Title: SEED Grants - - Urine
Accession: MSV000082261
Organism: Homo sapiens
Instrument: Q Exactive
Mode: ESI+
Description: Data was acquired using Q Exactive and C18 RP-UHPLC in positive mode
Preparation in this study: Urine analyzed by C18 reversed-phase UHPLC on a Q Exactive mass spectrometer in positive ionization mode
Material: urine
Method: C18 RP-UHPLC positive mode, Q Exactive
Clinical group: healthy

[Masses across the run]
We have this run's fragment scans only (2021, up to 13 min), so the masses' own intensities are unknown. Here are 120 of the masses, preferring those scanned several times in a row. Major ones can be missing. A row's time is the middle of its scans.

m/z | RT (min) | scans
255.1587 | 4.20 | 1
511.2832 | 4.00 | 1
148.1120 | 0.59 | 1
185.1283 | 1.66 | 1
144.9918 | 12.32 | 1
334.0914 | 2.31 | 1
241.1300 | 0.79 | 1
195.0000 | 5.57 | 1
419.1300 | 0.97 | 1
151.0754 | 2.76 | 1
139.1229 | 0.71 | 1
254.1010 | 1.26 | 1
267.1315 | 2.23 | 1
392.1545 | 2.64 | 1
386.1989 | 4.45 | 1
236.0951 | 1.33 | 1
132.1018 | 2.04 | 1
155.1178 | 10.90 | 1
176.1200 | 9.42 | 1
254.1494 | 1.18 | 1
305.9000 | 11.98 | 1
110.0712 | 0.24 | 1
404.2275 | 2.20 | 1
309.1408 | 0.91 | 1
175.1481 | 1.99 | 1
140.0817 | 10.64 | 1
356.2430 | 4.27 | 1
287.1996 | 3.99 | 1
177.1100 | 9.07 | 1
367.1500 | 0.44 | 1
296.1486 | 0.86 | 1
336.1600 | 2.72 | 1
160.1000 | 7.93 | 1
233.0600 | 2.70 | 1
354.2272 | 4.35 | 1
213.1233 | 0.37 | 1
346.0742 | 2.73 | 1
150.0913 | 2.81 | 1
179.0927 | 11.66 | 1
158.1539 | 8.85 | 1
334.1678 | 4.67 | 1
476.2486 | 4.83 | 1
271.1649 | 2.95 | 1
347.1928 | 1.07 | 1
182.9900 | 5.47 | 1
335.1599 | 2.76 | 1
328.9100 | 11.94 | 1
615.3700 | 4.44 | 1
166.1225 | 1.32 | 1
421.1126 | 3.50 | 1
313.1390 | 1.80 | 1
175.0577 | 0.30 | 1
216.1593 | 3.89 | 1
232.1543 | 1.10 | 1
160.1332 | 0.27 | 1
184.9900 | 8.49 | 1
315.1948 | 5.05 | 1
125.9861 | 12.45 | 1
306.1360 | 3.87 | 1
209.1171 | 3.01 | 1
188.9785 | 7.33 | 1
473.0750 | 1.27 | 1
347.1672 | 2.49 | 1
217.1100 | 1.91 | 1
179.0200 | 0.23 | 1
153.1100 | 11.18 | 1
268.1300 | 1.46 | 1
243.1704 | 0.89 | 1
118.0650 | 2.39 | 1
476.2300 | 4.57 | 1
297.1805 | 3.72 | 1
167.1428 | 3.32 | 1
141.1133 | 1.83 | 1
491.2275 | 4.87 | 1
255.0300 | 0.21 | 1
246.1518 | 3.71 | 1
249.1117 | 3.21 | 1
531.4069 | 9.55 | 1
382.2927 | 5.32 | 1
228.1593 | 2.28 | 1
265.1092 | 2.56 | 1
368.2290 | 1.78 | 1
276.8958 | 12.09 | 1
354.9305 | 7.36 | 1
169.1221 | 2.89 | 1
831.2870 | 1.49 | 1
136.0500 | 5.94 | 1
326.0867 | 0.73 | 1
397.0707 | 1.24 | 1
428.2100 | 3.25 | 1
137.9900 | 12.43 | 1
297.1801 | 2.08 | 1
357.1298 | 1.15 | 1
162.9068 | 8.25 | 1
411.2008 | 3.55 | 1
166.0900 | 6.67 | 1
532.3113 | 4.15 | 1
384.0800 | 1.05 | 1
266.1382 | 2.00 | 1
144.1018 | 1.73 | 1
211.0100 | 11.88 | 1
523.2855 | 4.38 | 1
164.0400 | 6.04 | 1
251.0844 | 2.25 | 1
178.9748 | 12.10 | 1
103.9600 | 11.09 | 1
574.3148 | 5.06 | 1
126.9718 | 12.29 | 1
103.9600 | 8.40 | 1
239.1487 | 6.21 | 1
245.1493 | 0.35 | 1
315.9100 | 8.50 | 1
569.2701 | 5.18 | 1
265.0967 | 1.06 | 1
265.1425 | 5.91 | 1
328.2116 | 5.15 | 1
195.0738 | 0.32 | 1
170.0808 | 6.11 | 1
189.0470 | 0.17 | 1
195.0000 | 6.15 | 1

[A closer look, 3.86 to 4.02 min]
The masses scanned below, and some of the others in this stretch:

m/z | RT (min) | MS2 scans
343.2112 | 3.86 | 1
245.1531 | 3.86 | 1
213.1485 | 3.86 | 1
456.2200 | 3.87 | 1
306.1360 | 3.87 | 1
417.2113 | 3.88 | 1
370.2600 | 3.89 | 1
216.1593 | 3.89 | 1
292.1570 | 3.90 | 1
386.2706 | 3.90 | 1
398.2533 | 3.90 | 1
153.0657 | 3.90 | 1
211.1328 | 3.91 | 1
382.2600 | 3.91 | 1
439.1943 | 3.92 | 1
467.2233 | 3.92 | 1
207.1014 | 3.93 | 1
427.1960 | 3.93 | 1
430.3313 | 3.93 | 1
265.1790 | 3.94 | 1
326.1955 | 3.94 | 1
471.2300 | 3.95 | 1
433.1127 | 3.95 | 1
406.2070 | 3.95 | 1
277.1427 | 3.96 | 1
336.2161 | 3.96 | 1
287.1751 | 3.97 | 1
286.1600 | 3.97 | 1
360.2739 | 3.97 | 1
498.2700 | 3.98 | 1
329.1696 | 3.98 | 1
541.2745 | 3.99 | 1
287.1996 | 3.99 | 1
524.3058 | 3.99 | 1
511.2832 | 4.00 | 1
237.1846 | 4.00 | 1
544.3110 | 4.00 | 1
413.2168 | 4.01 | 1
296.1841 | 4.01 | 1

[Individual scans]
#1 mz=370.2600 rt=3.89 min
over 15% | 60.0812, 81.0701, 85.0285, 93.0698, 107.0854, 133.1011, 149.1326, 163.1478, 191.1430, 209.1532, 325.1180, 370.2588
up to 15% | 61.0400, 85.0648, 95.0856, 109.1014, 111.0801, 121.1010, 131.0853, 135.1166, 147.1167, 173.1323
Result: [M+H]+ of CAR 13:2;O, C20H35NO5 (rule-based lipid annotation). The places of the oxygens and of any double bond are not determined.
Annotated peaks:
  370.2588: precursor
  209.1532: C13H21O2+
  191.1430: C13H19O+
  173.1323: C13H17+
  163.1478: C12H19+
  149.1326: C11H17+
  147.1167: C11H15+
  135.1166: C10H15+
  133.1011: C10H13+
  131.0853: C10H11+
  121.1010: C9H13+
  111.0801: C7H11O+
  109.1014: C8H13+
  107.0854: C8H11+
  95.0856: C7H11+
  93.0698: C7H9+
  85.0648: C5H9O+
  85.0285: C4H5O2+
  81.0701: C6H9+
  60.0812: C3H10N+

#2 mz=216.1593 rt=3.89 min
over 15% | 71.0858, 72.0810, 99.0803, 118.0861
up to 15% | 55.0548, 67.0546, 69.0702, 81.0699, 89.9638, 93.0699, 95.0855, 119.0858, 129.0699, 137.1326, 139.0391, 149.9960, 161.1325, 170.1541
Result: Likely formula C11H21NO3 ([M+H]+, ion C11H22NO3+). Confidence 0.94. Class: Carboxylic acids and derivatives.
Annotated peaks:
  170.1541: C10H20NO+
  137.1326: C10H17+
  119.0858: C9H11+
  118.0861: C5H12NO2+
  99.0803: C6H11O+
  95.0855: C7H11+
  93.0699: C7H9+
  81.0699: C6H9+
  72.0810: C4H10N+
  71.0858: C5H11+
  69.0702: C5H9+
  67.0546: C5H7+
  55.0548: C4H7+

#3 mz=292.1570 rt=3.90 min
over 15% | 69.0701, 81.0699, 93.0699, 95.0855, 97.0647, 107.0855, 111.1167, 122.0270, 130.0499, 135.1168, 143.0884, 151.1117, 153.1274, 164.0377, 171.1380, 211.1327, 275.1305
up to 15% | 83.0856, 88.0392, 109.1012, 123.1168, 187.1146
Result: Likely formula C13H25NO4S ([M+H]+, ion C13H26NO4S+). Confidence 0.96. Class: Carboxylic acids and derivatives.
Annotated peaks:
  275.1305: C13H23O4S+
  211.1327: C12H19O3+
  187.1146: C10H19OS+
  171.1380: C10H19O2+
  164.0377: C5H10NO3S+
  153.1274: C10H17O+
  151.1117: C10H15O+
  143.0884: C8H15S+
  135.1168: C10H15+
  130.0499: C5H8NO3+
  123.1168: C9H15+
  122.0270: C3H8NO2S+
  111.1167: C8H15+
  109.1012: C8H13+
  107.0855: C8H11+
  97.0647: C6H9O+
  95.0855: C7H11+
  93.0699: C7H9+
  88.0392: C3H6NO2+
  83.0856: C6H11+
  81.0699: C6H9+
  69.0701: C5H9+
Ranked candidates for C13H25NO4S [M+H]+:
  CCCCCCCC(CC(=O)O)SCC(N)C(=O)O (in silico) (0.17)
  something else (0.83)

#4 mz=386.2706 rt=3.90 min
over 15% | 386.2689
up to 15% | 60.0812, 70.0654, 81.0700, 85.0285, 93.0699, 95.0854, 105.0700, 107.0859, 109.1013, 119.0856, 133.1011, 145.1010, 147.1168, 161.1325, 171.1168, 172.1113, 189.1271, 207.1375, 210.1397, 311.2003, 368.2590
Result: Tentative composition C24H36NO3+. Confidence 0.78.
Annotated peaks:
  386.2689: precursor
  368.2590: C24H34NO2+
  311.2003: C21H27O2+
  210.1397: C16H18+•
  207.1375: C13H19O2+
  189.1271: C13H17O+
  172.1113: C12H14N+
  171.1168: C13H15+
  161.1325: C12H17+
  147.1168: C11H15+
  145.1010: C11H13+
  133.1011: C10H13+
  119.0856: C9H11+
  109.1013: C8H13+
  107.0859: C8H11+
  105.0700: C8H9+
  95.0854: C7H11+
  93.0699: C7H9+
  85.0285: C4H5O2+
  81.0700: C6H9+
  70.0654: C4H8N+
  60.0812: C3H10N+

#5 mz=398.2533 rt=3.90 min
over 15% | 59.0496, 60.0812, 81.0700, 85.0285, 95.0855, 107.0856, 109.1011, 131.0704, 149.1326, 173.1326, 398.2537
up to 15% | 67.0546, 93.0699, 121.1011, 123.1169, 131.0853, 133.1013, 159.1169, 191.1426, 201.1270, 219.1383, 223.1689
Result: acylcarnitine; CAR 14:3;O2; C21H35NO6; [M+H]+.
Annotated peaks:
  398.2537: precursor
  223.1689: C14H23O2+
  219.1383: C14H19O2+
  201.1270: C14H17O+
  191.1426: C13H19O+
  173.1326: C13H17+
  159.1169: C12H15+
  149.1326: C11H17+
  133.1013: C10H13+
  131.0853: C10H11+
  131.0704: C6H11O3+
  123.1169: C9H15+
  121.1011: C9H13+
  109.1011: C8H13+
  107.0856: C8H11+
  95.0855: C7H11+
  93.0699: C7H9+
  85.0285: C4H5O2+
  81.0700: C6H9+
  67.0546: C5H7+
  60.0812: C3H10N+
  59.0496: C3H7O+

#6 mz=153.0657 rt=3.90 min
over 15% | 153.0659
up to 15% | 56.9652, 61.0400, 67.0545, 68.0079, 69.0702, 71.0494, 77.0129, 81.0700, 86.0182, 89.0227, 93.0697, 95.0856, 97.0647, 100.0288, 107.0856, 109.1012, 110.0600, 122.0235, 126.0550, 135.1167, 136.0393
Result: Likely N1-Methyl-2-pyridone-5-carboxamide, Cn1cc(C(N)=O)ccc1=O (C7H8N2O2, [M+H]+). Confidence 0.82.
Annotated peaks:
  153.0659: precursor
  136.0393: C7H6NO2+
  126.0550: C6H8NO2+
  122.0235: C6H4NO2+
  110.0600: C6H8NO+
  97.0647: C6H9O+
  81.0700: C6H9+
  77.0129: C4HN2+
  71.0494: C4H7O+
  69.0702: C5H9+
  67.0545: C5H7+
Ranked candidates for C7H8N2O2 [M+H]+:
  N1-Methyl-2-pyridone-5-carboxamide, Cn1cc(C(N)=O)ccc1=O (0.82)
  something else (0.18)

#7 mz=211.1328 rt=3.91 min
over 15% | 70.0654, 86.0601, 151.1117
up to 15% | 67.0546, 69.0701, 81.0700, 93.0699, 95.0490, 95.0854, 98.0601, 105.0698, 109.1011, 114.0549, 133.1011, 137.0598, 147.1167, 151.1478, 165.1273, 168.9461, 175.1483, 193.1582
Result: Losses from the precursor: C2H4O2 to 151.1117. Low-mass fragments fit 151.1478 C11H19+, 151.1117 C10H15O+, 147.1167 C11H15+, 133.1011 C10H13+, 109.1011 C8H13+, 95.0854 C7H11+, 93.0699 C7H9+, 81.0700 C6H9+. No formula scored well. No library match.

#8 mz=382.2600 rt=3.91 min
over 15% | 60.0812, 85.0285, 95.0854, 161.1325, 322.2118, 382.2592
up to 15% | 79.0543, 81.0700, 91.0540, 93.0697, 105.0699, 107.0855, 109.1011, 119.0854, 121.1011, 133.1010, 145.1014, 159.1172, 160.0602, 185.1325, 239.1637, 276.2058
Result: acylcarnitine; CAR 14:3;O; C21H35NO5; [M+H]+. Only the carbons, unsaturation and extra oxygens of the chain are known.
Annotated peaks:
  382.2592: precursor
  239.1637: C14H23O3+
  185.1325: C14H17+
  161.1325: C12H17+
  160.0602: C6H10NO4+
  159.1172: C12H15+
  145.1014: C11H13+
  133.1010: C10H13+
  121.1011: C9H13+
  119.0854: C9H11+
  109.1011: C8H13+
  107.0855: C8H11+
  105.0699: C8H9+
  95.0854: C7H11+
  93.0697: C7H9+
  91.0540: C7H7+
  85.0285: C4H5O2+
  81.0700: C6H9+
  79.0543: C6H7+
  60.0812: C3H10N+

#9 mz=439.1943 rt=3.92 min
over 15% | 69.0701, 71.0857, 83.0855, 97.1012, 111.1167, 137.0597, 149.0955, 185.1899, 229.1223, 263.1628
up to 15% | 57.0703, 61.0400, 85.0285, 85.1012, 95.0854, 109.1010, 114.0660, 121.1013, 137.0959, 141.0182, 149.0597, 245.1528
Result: Tentative composition C20H32NaO9+. A better scan would help confirm this. Confidence 0.67.
Annotated peaks:
  263.1628: C14H24NaO3+
  245.1528: C16H21O2+
  229.1223: C15H17O2+
  185.1899: C12H25O+
  149.0955: C10H13O+
  149.0597: C9H9O2+
  141.0182: C6H5O4+
  137.0959: C9H13O+
  137.0597: C8H9O2+
  121.1013: C9H13+
  111.1167: C8H15+
  109.1010: C8H13+
  97.1012: C7H13+
  95.0854: C7H11+
  85.1012: C6H13+
  85.0285: C4H5O2+
  83.0855: C6H11+
  71.0857: C5H11+
  69.0701: C5H9+
  57.0703: C4H9+

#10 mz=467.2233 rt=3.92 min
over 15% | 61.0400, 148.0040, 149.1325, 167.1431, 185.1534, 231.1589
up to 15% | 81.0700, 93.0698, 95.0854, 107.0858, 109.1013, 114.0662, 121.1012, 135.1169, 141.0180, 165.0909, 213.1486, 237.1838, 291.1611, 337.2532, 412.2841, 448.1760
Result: Low-mass fragments fit 167.1431 C11H19O+, 149.1325 C11H17+, 135.1169 C10H15+, 121.1012 C9H13+, 114.0662 C4H8N3O+, 109.1013 C8H13+, 107.0858 C8H11+, 95.0854 C7H11+, 93.0698 C7H9+, 81.0700 C6H9+. No formula scored well. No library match.

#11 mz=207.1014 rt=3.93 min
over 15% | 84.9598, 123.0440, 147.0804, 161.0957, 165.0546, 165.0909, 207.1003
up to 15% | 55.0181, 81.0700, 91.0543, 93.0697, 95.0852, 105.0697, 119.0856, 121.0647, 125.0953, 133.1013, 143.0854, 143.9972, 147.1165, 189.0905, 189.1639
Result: Composition C12H15O3+; not identified further. May be an in-source fragment. Confidence 1.00.
Annotated peaks:
  207.1003: precursor
  189.0905: C12H13O2+
  165.0909: C10H13O2+
  165.0546: C9H9O3+
  161.0957: C11H13O+
  147.0804: C10H11O+
  143.0854: C11H11+
  133.1013: C10H13+
  125.0953: C8H13O+
  123.0440: C7H7O2+
  121.0647: C8H9O+
  119.0856: C9H11+
  105.0697: C8H9+
  95.0852: C7H11+
  93.0697: C7H9+
  91.0543: C7H7+
  81.0700: C6H9+
  55.0181: C3H3O+

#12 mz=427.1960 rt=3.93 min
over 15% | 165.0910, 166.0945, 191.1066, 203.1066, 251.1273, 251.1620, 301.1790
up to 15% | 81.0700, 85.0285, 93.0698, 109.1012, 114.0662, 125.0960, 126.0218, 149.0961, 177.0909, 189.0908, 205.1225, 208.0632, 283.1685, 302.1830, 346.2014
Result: Tentative composition C21H31O9+. Another ion of the same compound would help confirm this. Confidence 0.63.
Annotated peaks:
  301.1790: C19H25O3+
  283.1685: C19H23O2+
  251.1273: C14H19O4+
  205.1225: C13H17O2+
  203.1066: C13H15O2+
  191.1066: C12H15O2+
  189.0908: C12H13O2+
  177.0909: C11H13O2+
  165.0910: C10H13O2+
  149.0961: C10H13O+
  125.0960: C8H13O+
  109.1012: C8H13+
  93.0698: C7H9+
  85.0285: C4H5O2+
  81.0700: C6H9+

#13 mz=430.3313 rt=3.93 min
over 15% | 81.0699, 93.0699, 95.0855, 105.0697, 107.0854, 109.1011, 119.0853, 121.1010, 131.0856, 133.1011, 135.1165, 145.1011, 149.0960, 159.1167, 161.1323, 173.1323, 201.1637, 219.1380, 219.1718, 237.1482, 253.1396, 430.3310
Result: Composition C27H44NO3+; not identified further. Confidence 1.00.
Annotated peaks:
  430.3310: precursor
  237.1482: C14H21O3+
  219.1380: C14H19O2+
  201.1637: C15H21+
  173.1323: C13H17+
  161.1323: C12H17+
  159.1167: C12H15+
  149.0960: C10H13O+
  145.1011: C11H13+
  135.1165: C10H15+
  133.1011: C10H13+
  131.0856: C10H11+
  121.1010: C9H13+
  119.0853: C9H11+
  109.1011: C8H13+
  107.0854: C8H11+
  105.0697: C8H9+
  95.0855: C7H11+
  93.0699: C7H9+
  81.0699: C6H9+

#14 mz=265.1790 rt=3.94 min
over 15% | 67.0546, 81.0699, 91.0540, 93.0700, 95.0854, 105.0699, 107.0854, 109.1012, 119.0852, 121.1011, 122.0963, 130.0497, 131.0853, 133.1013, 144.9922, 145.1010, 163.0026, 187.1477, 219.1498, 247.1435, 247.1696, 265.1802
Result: Composition C16H25O3+; not identified further. Confidence 0.94.
Annotated peaks:
  265.1802: precursor
  247.1696: C16H23O2+
  187.1477: C14H19+
  145.1010: C11H13+
  133.1013: C10H13+
  131.0853: C10H11+
  121.1011: C9H13+
  119.0852: C9H11+
  109.1012: C8H13+
  107.0854: C8H11+
  105.0699: C8H9+
  95.0854: C7H11+
  93.0700: C7H9+
  91.0540: C7H7+
  81.0699: C6H9+
  67.0546: C5H7+

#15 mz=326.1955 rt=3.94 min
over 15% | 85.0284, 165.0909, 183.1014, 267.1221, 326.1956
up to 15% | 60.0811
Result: CAR 10:3;O, C17H27NO5, [M+H]+; acylcarnitine by its class-specific fragments.
Annotated peaks:
  326.1956: precursor
  267.1221: C14H19O5+
  183.1014: C10H15O3+
  165.0909: C10H13O2+
  85.0284: C4H5O2+
  60.0811: C3H10N+

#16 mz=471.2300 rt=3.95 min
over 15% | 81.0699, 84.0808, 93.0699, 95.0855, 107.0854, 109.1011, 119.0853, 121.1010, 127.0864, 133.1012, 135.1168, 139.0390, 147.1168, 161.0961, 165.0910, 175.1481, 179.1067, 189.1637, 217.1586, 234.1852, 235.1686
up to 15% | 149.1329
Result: Low-mass fragments fit 149.1329 C11H17+, 147.1168 C11H15+, 139.0390 C7H7O3+, 135.1168 C10H15+, 133.1012 C10H13+, 121.1010 C9H13+, 119.0853 C9H11+, 109.1011 C8H13+, 107.0854 C8H11+, 95.0855 C7H11+, 93.0699 C7H9+, 84.0808 C5H10N+, 81.0699 C6H9+. Commonly read as 84.0808 (lysine or pipecolate immonium), though other structures fit. Tentative formulas, best first: C26H35N2O4S+ 0.21. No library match.

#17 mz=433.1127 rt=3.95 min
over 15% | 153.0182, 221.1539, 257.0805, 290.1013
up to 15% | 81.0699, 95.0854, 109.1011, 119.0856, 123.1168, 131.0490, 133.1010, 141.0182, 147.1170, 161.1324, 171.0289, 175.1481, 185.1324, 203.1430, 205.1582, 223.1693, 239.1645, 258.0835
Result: Composition C21H21O10+; not identified further. Confidence 0.98.
Annotated peaks:
  257.0805: C15H13O4+
  185.1324: C14H17+
  171.0289: C7H7O5+
  153.0182: C7H5O4+
  147.1170: C11H15+
  141.0182: C6H5O4+
  133.1010: C10H13+
  131.0490: C9H7O+
  123.1168: C9H15+
  119.0856: C9H11+
  109.1011: C8H13+
  95.0854: C7H11+
  81.0699: C6H9+

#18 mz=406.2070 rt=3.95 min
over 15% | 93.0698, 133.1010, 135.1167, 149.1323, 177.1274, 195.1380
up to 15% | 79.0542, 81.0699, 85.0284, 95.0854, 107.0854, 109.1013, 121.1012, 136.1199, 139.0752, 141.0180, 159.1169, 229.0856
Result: Level 3: related to the [M+NH4]+ ion of 2-[2-[(Z)-pent-2-enyl]-3-[3,4,5-trihydroxy-6-(hydroxymethyl)oxan-2-yl]oxycyclopentyl]acetic acid, CCC=CCC1C(CC(=O)O)CCC1OC1OC(CO)C(O)C(O)C1O, with +O -H2 (+13.9793 Da). Formula C18H28O9, [M+NH4]+. Likely change: CH2 oxidized to a carbonyl. The formula is firmer than the structure.
Annotated peaks:
  195.1380: C12H19O2+
  177.1274: C12H17O+
  159.1169: C12H15+
  149.1323: C11H17+
  141.0180: C6H5O4+
  139.0752: C8H11O2+
  135.1167: C10H15+
  133.1010: C10H13+
  121.1012: C9H13+
  107.0854: C8H11+
  95.0854: C7H11+
  93.0698: C7H9+
  85.0284: C4H5O2+
  81.0699: C6H9+
  79.0542: C6H7+

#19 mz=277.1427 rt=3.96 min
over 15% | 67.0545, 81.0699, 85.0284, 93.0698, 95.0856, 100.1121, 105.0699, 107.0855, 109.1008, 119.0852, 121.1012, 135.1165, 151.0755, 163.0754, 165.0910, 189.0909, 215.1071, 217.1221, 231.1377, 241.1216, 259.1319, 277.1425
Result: Composition C16H21O4+; not identified further. Confidence 0.98.
Annotated peaks:
  277.1425: precursor
  259.1319: C16H19O3+
  241.1216: C16H17O2+
  231.1377: C15H19O2+
  217.1221: C14H17O2+
  215.1071: C14H15O2+
  189.0909: C12H13O2+
  165.0910: C10H13O2+
  163.0754: C10H11O2+
  151.0755: C9H11O2+
  135.1165: C10H15+
  121.1012: C9H13+
  119.0852: C9H11+
  109.1008: C8H13+
  107.0855: C8H11+
  105.0699: C8H9+
  95.0856: C7H11+
  93.0698: C7H9+
  85.0284: C4H5O2+
  81.0699: C6H9+
  67.0545: C5H7+

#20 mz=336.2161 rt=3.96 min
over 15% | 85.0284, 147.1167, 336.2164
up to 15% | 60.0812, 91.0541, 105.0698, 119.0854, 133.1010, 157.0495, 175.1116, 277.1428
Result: Composition C19H30NO4+; not identified further. Confidence 1.00. Class: Fatty Acyls.
Annotated peaks:
  336.2164: precursor
  277.1428: C16H21O4+
  175.1116: C12H15O+
  157.0495: C7H9O4+
  147.1167: C11H15+
  133.1010: C10H13+
  119.0854: C9H11+
  105.0698: C8H9+
  91.0541: C7H7+
  85.0284: C4H5O2+
  60.0812: C3H10N+

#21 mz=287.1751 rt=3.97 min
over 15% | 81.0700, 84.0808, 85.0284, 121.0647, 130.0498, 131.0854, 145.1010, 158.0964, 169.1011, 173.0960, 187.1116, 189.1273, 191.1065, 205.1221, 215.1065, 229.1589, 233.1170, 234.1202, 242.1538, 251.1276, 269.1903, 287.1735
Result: Losses from the precursor: CH3NO to 242.1538. Low-mass fragments fit 169.1011 C13H13+, 158.0964 C11H12N+, 145.1010 C11H13+, 131.0854 C10H11+, 121.0647 C8H9O+, 85.0284 C4H5O2+, 84.0808 C5H10N+, 81.0700 C6H9+. Commonly read as 84.0808 (lysine or pipecolate immonium), though other structures fit. No formula scored well. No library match.

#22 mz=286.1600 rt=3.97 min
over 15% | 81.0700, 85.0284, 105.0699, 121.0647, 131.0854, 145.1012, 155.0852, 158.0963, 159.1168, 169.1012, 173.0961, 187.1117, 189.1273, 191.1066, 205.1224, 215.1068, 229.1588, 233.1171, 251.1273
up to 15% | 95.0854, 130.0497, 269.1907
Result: Low-mass fragments fit 155.0852 C12H11+, 121.0647 C8H9O+, 105.0699 C8H9+, 95.0854 C7H11+, 85.0284 C4H5O2+, 81.0700 C6H9+. No formula scored well. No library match.

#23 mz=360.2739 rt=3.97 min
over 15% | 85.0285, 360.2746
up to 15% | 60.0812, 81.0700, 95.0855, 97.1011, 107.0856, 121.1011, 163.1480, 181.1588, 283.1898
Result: Lipid: CAR 12:0;O (C19H37NO5, [M+H]+).
Annotated peaks:
  360.2746: precursor
  283.1898: C16H27O4+
  181.1588: C12H21O+
  163.1480: C12H19+
  121.1011: C9H13+
  107.0856: C8H11+
  97.1011: C7H13+
  95.0855: C7H11+
  85.0285: C4H5O2+
  81.0700: C6H9+
  60.0812: C3H10N+

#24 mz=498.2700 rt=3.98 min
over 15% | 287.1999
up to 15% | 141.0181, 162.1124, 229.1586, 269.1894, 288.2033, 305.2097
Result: Likely formula C25H36O9 ([M+NH4]+, ion C25H40NO9+). Confidence 0.98.
Annotated peaks:
  305.2097: C19H29O3+
  287.1999: C19H27O2+
  269.1894: C19H25O+
  229.1586: C16H21O+
  162.1124: C7H16NO3+
  141.0181: C6H5O4+
Ranked candidates for C25H36O9 [M+NH4]+:
  11-Oxo-androsterone glucuronide, CC12CC(=O)C3C(CCC4CC(OC5OC(C(=O)O)C(O)C(O)C5O)CCC43C)C1CCC2=O (0.14)
  something else (0.86)

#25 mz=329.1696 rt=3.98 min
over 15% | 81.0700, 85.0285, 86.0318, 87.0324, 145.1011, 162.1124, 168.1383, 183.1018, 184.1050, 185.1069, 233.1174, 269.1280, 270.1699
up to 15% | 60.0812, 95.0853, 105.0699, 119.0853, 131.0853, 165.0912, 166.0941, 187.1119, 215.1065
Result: Low-mass fragments fit 168.1383 C10H18NO+, 162.1124 C7H16NO3+, 145.1011 C11H13+, 131.0853 C10H11+, 119.0853 C9H11+, 105.0699 C8H9+, 95.0853 C7H11+, 85.0285 C4H5O2+, 81.0700 C6H9+, 60.0812 C3H10N+. Commonly read as 85.0285 (the acylcarnitine marker), though other structures fit. Tentative formulas, best first: C15H25N2O6+ 0.08. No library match.

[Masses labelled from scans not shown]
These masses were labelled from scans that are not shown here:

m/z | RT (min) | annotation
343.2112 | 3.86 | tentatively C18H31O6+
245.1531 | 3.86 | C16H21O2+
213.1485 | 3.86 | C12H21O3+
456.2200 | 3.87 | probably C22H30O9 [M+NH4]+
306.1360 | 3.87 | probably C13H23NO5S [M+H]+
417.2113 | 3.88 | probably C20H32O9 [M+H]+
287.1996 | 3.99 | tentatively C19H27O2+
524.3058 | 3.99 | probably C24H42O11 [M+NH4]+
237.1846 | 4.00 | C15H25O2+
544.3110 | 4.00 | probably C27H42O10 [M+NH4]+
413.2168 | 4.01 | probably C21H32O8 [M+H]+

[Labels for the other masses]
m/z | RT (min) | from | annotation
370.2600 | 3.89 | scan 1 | CAR 13:2;O, C20H35NO5 [M+H]+
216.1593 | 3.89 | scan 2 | probably C11H21NO3 [M+H]+
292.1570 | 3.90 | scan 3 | probably C13H25NO4S [M+H]+
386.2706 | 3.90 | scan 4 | tentatively C24H36NO3+
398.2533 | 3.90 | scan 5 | CAR 14:3;O2, C21H35NO6 [M+H]+
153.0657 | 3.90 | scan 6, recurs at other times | likely N1-Methyl-2-pyridone-5-carboxamide, C7H8N2O2 [M+H]+ (perhaps background, or a peak's tail)
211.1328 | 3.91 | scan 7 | not assigned
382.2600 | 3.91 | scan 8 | CAR 14:3;O, C21H35NO5 [M+H]+
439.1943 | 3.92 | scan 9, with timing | probably [M+Na]+ of the molecule that gives 417.2113 (C20H32O9)
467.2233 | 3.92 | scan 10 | not assigned
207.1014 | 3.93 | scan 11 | C12H15O3+
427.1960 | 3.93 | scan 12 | tentatively C21H31O9+
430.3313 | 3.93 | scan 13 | C27H44NO3+
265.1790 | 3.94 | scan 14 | C16H25O3+
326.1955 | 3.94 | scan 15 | CAR 10:3;O, C17H27NO5 [M+H]+
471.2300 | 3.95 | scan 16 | not assigned
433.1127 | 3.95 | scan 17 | C21H21O10+
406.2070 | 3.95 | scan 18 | probably C18H28O9 [M+NH4]+
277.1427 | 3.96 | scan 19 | C16H21O4+
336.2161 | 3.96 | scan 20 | C19H30NO4+
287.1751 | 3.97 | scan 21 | not assigned
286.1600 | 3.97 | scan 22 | not assigned
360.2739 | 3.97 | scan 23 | CAR 12:0;O, C19H37NO5 [M+H]+
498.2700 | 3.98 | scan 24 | probably C25H36O9 [M+NH4]+
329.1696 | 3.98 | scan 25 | not assigned
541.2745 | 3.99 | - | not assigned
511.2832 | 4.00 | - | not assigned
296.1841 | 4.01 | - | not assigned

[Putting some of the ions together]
- At 3.88 min, 2 masses probably come from one molecule, C20H32O9: 417.2113 [M+H]+ and 439.1943 [M+Na]+.